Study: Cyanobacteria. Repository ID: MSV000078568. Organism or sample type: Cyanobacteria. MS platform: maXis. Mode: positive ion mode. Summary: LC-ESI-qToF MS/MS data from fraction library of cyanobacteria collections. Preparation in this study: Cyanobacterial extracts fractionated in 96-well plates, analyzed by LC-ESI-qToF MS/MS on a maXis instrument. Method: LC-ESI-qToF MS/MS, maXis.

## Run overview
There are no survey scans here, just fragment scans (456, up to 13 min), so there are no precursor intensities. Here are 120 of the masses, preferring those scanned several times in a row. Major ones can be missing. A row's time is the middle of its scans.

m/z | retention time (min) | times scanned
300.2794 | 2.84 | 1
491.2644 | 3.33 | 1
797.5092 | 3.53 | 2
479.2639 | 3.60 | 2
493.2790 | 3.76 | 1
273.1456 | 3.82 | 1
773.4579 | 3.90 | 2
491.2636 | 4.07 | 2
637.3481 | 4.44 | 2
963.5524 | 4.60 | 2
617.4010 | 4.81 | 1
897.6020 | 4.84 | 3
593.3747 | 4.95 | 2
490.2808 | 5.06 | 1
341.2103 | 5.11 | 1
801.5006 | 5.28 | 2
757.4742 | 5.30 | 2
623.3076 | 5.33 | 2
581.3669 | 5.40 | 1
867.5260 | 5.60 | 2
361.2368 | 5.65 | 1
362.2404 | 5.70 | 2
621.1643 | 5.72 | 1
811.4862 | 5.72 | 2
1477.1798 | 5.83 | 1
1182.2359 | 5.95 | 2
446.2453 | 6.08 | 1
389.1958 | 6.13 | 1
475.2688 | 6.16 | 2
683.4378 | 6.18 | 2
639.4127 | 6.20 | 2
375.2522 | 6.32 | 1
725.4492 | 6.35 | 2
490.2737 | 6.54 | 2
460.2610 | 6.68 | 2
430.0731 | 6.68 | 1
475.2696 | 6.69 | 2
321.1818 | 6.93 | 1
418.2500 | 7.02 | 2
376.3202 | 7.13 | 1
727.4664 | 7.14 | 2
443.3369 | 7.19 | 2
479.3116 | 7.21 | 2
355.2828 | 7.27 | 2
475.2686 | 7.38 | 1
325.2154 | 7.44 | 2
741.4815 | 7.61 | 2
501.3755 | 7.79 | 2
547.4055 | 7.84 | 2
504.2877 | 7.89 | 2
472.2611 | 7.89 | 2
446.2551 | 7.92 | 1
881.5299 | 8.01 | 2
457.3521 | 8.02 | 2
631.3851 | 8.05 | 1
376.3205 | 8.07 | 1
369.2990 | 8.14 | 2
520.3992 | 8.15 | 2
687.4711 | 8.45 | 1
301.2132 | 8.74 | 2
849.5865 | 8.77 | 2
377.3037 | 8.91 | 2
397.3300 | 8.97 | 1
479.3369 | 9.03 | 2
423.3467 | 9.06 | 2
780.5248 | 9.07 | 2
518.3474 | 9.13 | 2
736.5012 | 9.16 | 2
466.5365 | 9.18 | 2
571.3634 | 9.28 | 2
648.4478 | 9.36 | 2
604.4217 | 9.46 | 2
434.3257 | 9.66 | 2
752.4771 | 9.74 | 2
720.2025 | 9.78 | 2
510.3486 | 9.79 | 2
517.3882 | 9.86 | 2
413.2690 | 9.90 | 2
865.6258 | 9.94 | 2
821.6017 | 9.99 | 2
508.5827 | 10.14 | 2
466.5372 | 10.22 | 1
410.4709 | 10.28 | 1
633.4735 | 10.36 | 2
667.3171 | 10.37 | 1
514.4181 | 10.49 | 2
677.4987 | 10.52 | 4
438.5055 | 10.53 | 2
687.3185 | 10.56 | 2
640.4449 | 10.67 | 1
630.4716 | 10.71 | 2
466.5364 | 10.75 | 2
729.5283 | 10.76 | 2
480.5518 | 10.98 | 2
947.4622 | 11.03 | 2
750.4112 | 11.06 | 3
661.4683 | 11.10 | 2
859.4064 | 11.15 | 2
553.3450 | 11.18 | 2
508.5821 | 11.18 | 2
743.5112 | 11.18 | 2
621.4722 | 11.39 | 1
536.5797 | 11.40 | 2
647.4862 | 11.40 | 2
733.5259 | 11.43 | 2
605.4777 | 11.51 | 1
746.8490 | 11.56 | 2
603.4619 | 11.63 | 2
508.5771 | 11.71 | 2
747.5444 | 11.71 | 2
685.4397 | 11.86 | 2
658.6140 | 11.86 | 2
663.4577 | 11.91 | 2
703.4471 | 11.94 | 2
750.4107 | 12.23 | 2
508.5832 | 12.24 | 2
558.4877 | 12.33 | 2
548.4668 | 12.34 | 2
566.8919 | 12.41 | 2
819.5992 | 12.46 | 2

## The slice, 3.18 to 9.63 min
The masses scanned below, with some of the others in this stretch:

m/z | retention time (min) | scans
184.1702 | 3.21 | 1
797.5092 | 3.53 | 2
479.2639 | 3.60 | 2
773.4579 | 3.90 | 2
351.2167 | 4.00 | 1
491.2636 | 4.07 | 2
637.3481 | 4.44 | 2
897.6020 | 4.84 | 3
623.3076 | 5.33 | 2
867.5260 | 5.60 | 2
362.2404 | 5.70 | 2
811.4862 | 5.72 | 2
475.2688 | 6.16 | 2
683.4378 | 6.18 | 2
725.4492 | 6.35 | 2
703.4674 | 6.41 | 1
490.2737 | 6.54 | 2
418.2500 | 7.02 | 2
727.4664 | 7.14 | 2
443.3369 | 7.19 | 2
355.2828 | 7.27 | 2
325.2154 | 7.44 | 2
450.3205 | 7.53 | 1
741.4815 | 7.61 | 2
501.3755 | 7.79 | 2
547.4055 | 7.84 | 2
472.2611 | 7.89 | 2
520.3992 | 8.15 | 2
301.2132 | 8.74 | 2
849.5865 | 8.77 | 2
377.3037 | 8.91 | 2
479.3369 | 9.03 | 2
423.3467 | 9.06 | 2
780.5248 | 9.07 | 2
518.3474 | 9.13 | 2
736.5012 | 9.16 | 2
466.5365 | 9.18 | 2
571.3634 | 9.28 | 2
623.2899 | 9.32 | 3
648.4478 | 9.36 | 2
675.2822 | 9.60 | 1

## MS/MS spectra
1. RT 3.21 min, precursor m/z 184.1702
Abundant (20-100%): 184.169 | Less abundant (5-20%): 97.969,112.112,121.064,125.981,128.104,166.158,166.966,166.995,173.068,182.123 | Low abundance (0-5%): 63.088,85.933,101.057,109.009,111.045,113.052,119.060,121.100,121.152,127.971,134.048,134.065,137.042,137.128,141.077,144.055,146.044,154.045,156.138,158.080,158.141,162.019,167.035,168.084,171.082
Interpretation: Ion formula probably C11H22NO+.

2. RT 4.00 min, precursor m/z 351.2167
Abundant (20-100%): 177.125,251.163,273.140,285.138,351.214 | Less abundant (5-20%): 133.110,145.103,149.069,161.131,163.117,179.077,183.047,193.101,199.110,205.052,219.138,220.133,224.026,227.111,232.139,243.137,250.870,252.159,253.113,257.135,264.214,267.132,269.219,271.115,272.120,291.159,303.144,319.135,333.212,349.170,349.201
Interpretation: Ion formula probably C20H31O5+.

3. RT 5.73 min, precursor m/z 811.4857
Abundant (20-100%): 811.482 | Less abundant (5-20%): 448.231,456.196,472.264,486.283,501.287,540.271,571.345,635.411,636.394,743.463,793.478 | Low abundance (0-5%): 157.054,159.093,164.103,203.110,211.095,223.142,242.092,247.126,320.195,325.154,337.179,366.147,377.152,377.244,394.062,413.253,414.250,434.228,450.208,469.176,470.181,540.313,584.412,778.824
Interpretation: Ion formula probably C38H76KO15+. This ion alone may not settle the call.

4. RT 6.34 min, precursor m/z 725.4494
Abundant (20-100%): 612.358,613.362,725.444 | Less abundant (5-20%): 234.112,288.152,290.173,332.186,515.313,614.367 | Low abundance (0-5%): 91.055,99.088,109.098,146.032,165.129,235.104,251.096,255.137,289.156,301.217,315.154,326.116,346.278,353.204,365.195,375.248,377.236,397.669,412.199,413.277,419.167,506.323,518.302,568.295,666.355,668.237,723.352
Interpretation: Likely formula C38H62N4O8 ([M+Na]+, ion C38H62N4NaO8+). A better scan would help confirm this. Confidence 0.77.
Assigned peaks: m/z 91.055 C7H7+; m/z 146.032 C5H5N3NaO+; m/z 165.129 C11H17O+; m/z 518.302 C29H41N3NaO4+; m/z 568.295 C29H43N3NaO7+ (C9H19NO lost); m/z 725.444 precursor

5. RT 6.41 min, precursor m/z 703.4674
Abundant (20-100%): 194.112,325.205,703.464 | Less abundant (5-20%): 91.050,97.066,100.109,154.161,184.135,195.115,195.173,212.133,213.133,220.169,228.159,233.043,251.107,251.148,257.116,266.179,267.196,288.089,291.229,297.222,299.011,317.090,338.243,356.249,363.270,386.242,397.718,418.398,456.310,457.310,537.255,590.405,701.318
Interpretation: Elutes with scan 4, and the two masses fit one molecule, C38H62N4O8, as [M+Na]+ there and [M+H]+ here. [M+H]+ of C38H62N4O8; a weak lead is veraguamide D, C#CCCCC1OC(=O)C(C(C)CC)N(C)C(=O)C2CCCN2C(=O)C(C(C)CC)OC(=O)C(C(C)C)N(C)C(=O)C(C(C)C)N=C(O)C1C or something close to it. A better scan would help confirm this. Confidence 0.70.
Assigned peaks: m/z 91.050 C2H7N2O2+; m/z 97.066 C6H9O+; m/z 184.135 C10H18NO2+; m/z 194.112 C6H16N3O4+; m/z 195.173 C13H23O+; m/z 213.133 C9H17N4O2+; m/z 220.169 C14H22NO+; m/z 228.159 C12H22NO3+; m/z 251.107 C17H15O2+; m/z 267.196 C16H27O3+; m/z 288.089 C15H14NO5+; m/z 297.222 C21H29O+; m/z 338.243 C18H32N3O3+; m/z 386.242 C22H32N3O3+; m/z 418.398 C23H52N3O3+; m/z 590.405 C34H56NO7+ (C4H7N3O lost); m/z 703.464 precursor

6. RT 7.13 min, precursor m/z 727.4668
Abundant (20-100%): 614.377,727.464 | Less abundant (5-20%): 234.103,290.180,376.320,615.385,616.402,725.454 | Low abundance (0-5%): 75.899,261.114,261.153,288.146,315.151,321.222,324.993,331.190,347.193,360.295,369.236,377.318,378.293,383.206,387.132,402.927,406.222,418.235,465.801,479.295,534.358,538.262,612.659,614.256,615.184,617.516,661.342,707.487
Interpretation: Ion formula probably C38H64N4NaO8+. A better scan would help confirm this. Confidence 0.58.
Assigned peaks: m/z 290.180 C14H25N3NaO2+; m/z 360.295 C20H39N3NaO+; m/z 727.464 precursor

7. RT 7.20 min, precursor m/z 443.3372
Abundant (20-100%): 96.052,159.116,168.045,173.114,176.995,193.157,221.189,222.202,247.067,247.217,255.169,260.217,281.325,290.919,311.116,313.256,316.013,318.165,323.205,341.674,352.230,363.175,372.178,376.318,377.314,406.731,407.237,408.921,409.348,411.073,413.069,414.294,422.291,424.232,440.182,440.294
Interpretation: Ion formula probably C23H48NaO6+. This ion alone may not settle the call.

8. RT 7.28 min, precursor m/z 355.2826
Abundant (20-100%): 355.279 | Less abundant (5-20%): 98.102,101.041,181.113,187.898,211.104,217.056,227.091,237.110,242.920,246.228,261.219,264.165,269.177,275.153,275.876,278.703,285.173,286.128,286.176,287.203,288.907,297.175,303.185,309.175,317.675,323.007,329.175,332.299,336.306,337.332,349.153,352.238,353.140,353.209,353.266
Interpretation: Ion formula probably C19H40NaO4+. This ion alone may not settle the call.

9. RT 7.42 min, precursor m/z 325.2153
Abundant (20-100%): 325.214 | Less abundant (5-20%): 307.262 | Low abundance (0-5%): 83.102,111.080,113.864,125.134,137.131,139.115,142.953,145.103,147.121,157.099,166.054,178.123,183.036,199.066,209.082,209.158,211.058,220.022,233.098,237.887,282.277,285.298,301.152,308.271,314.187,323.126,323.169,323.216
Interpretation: Composition C20H30NaO2+; not identified further. This ion alone may not settle the call.

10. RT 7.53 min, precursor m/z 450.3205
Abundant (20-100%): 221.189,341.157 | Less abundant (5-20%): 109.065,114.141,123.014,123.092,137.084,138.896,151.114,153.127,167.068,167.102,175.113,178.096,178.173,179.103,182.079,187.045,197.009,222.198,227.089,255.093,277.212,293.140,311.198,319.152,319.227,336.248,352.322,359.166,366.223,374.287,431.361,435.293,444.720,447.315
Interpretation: Ion formula probably C26H44NO5+. Confidence 0.69.
Assigned peaks: m/z 109.065 C7H9O+; m/z 153.127 C10H17O+; m/z 167.068 C9H11O3+; m/z 175.113 C12H15O+; m/z 182.079 C9H12NO3+; m/z 221.189 C15H25O+; m/z 227.089 C11H15O5+; m/z 293.140 C16H21O5+ (C10H23N lost); m/z 319.227 C20H31O3+ (C6H13NO2 lost); m/z 352.322 C22H42NO2+ (C4H2O3 lost); m/z 366.223 C20H32NO5+ (C6H12 lost); m/z 374.287 C20H40NO5+ (C6H4 lost)

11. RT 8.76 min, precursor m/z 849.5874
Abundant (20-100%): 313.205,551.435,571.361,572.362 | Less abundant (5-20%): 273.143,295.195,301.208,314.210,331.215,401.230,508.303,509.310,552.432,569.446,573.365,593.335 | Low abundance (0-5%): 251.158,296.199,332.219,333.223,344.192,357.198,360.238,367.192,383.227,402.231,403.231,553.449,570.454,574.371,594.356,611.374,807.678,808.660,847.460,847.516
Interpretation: Ion formula probably C54H80NaO6+. What was isolated is the M+2 isotope of that ion. Confidence 0.53.

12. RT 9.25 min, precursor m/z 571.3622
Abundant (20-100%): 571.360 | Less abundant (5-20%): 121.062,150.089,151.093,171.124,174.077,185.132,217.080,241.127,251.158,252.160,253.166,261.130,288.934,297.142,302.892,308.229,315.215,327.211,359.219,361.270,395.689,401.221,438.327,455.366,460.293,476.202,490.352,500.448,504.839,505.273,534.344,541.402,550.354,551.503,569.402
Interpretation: Composition C32H52NaO7+; not identified further. A better scan would help confirm this.

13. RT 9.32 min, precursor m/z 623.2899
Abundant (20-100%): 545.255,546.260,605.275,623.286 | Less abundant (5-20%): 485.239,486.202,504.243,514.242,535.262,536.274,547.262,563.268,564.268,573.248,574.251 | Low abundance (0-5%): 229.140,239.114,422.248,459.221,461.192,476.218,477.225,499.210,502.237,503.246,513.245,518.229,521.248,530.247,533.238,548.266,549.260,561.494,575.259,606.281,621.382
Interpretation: Likely formula C36H38N4O6 ([M+H]+, ion C36H39N4O6+). A better scan would help confirm this. Confidence 0.85.
Assigned peaks: m/z 239.114 C10H15N4O3+; m/z 499.210 C31H31O6+ (C5H8N4 lost); m/z 513.245 C30H33N4O4+ (C6H6O2 lost); m/z 514.242 C35H32NO3+ (CH7N3O3 lost); m/z 521.248 C33H33N2O4+ (C3H6N2O2 lost); m/z 530.247 C34H32N3O3+ (C2H7NO3 lost); m/z 535.262 C34H35N2O4+ (C2H4N2O2 lost); m/z 545.255 C34H33N4O3+ (C2H6O3 lost); m/z 563.268 C34H35N4O4+ (C2H4O2 lost); m/z 573.248 C35H33N4O4+; m/z 605.275 C36H37N4O5+ (H2O lost); m/z 623.286 precursor

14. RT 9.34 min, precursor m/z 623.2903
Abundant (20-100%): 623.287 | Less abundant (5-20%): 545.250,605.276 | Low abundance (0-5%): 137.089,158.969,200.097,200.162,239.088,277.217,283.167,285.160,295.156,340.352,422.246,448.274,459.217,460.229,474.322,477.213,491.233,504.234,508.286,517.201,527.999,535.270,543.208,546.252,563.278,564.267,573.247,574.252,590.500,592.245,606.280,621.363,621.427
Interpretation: Likely formula C36H38N4O6 ([M+H]+, ion C36H39N4O6+). A better scan would help confirm this. Confidence 0.75.
Assigned peaks: m/z 239.088 C12H15O5+; m/z 277.217 C18H29O2+; m/z 285.160 C17H21N2O2+; m/z 448.274 C31H34N3+ (C5H5NO6 lost); m/z 460.229 C32H30NO2+ (C4H9N3O4 lost); m/z 508.286 C34H38NO3+ (C2HN3O3 lost); m/z 517.201 C34H29O5+ (C2H10N4O lost); m/z 535.270 C33H35N4O3+ (C3H4O3 lost); m/z 543.208 C33H27N4O4+; m/z 545.250 C34H33N4O3+ (C2H6O3 lost); m/z 573.247 C35H33N4O4+; m/z 592.245 C35H34N3O6+ (CH5N lost); m/z 605.276 C36H37N4O5+ (H2O lost); m/z 623.287 precursor

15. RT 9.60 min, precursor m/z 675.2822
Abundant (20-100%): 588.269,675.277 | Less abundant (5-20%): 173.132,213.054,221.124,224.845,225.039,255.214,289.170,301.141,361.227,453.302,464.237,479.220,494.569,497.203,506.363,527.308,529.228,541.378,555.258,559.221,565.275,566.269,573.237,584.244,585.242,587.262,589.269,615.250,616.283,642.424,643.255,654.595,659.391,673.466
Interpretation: Ion formula probably C37H40N4NaO7+. This ion alone may not settle the call. Confidence 0.69.
Assigned peaks: m/z 173.132 C13H17+; m/z 527.308 C35H40N2NaO+ (C2N2O6 lost); m/z 616.283 C36H39N3NaO5+ (CHNO2 lost); m/z 643.255 C36H36N4NaO6+ (CH4O lost); m/z 675.277 precursor

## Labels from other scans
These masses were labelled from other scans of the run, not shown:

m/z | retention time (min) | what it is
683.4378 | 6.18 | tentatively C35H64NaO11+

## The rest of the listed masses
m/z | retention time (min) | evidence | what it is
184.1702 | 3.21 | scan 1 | tentatively C11H22NO+
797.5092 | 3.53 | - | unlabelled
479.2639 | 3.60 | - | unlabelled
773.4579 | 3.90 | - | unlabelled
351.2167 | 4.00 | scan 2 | tentatively C20H31O5+
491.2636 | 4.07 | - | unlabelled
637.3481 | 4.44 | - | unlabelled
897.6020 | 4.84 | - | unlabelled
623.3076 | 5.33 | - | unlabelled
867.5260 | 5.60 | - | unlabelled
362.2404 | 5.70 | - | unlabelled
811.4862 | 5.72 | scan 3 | tentatively C38H76KO15+
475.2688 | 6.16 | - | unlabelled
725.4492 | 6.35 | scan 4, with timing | probably [M+Na]+ of the molecule that gives 703.4674 (tentatively veraguamide D or an isomer)
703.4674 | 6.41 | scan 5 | tentatively veraguamide D or an isomer, C38H62N4O8 [M+H]+
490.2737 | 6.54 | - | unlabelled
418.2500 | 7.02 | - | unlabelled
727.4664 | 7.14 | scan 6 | tentatively C38H64N4NaO8+
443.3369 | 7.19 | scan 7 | tentatively C23H48NaO6+
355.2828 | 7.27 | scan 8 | tentatively C19H40NaO4+
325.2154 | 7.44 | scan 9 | probably C20H30NaO2+
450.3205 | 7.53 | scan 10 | tentatively C26H44NO5+
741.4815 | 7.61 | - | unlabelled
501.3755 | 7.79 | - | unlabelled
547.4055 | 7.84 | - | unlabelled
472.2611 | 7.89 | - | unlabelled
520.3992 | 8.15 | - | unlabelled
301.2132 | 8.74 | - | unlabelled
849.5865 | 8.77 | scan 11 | perhaps an isotope peak of C54H80NaO6+
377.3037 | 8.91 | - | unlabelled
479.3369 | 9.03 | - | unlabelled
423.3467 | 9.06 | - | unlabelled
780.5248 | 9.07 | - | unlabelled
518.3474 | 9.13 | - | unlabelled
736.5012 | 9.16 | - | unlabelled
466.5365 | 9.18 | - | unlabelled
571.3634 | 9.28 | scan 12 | probably C32H52NaO7+
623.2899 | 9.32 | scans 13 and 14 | probably C36H38N4O6 [M+H]+
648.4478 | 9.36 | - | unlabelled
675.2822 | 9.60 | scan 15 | tentatively C37H40N4NaO7+

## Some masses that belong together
- At 6.41 min, 2 masses probably come from one molecule, tentatively veraguamide D or an isomer (C38H62N4O8): 703.4674 [M+H]+ and 725.4492 [M+Na]+.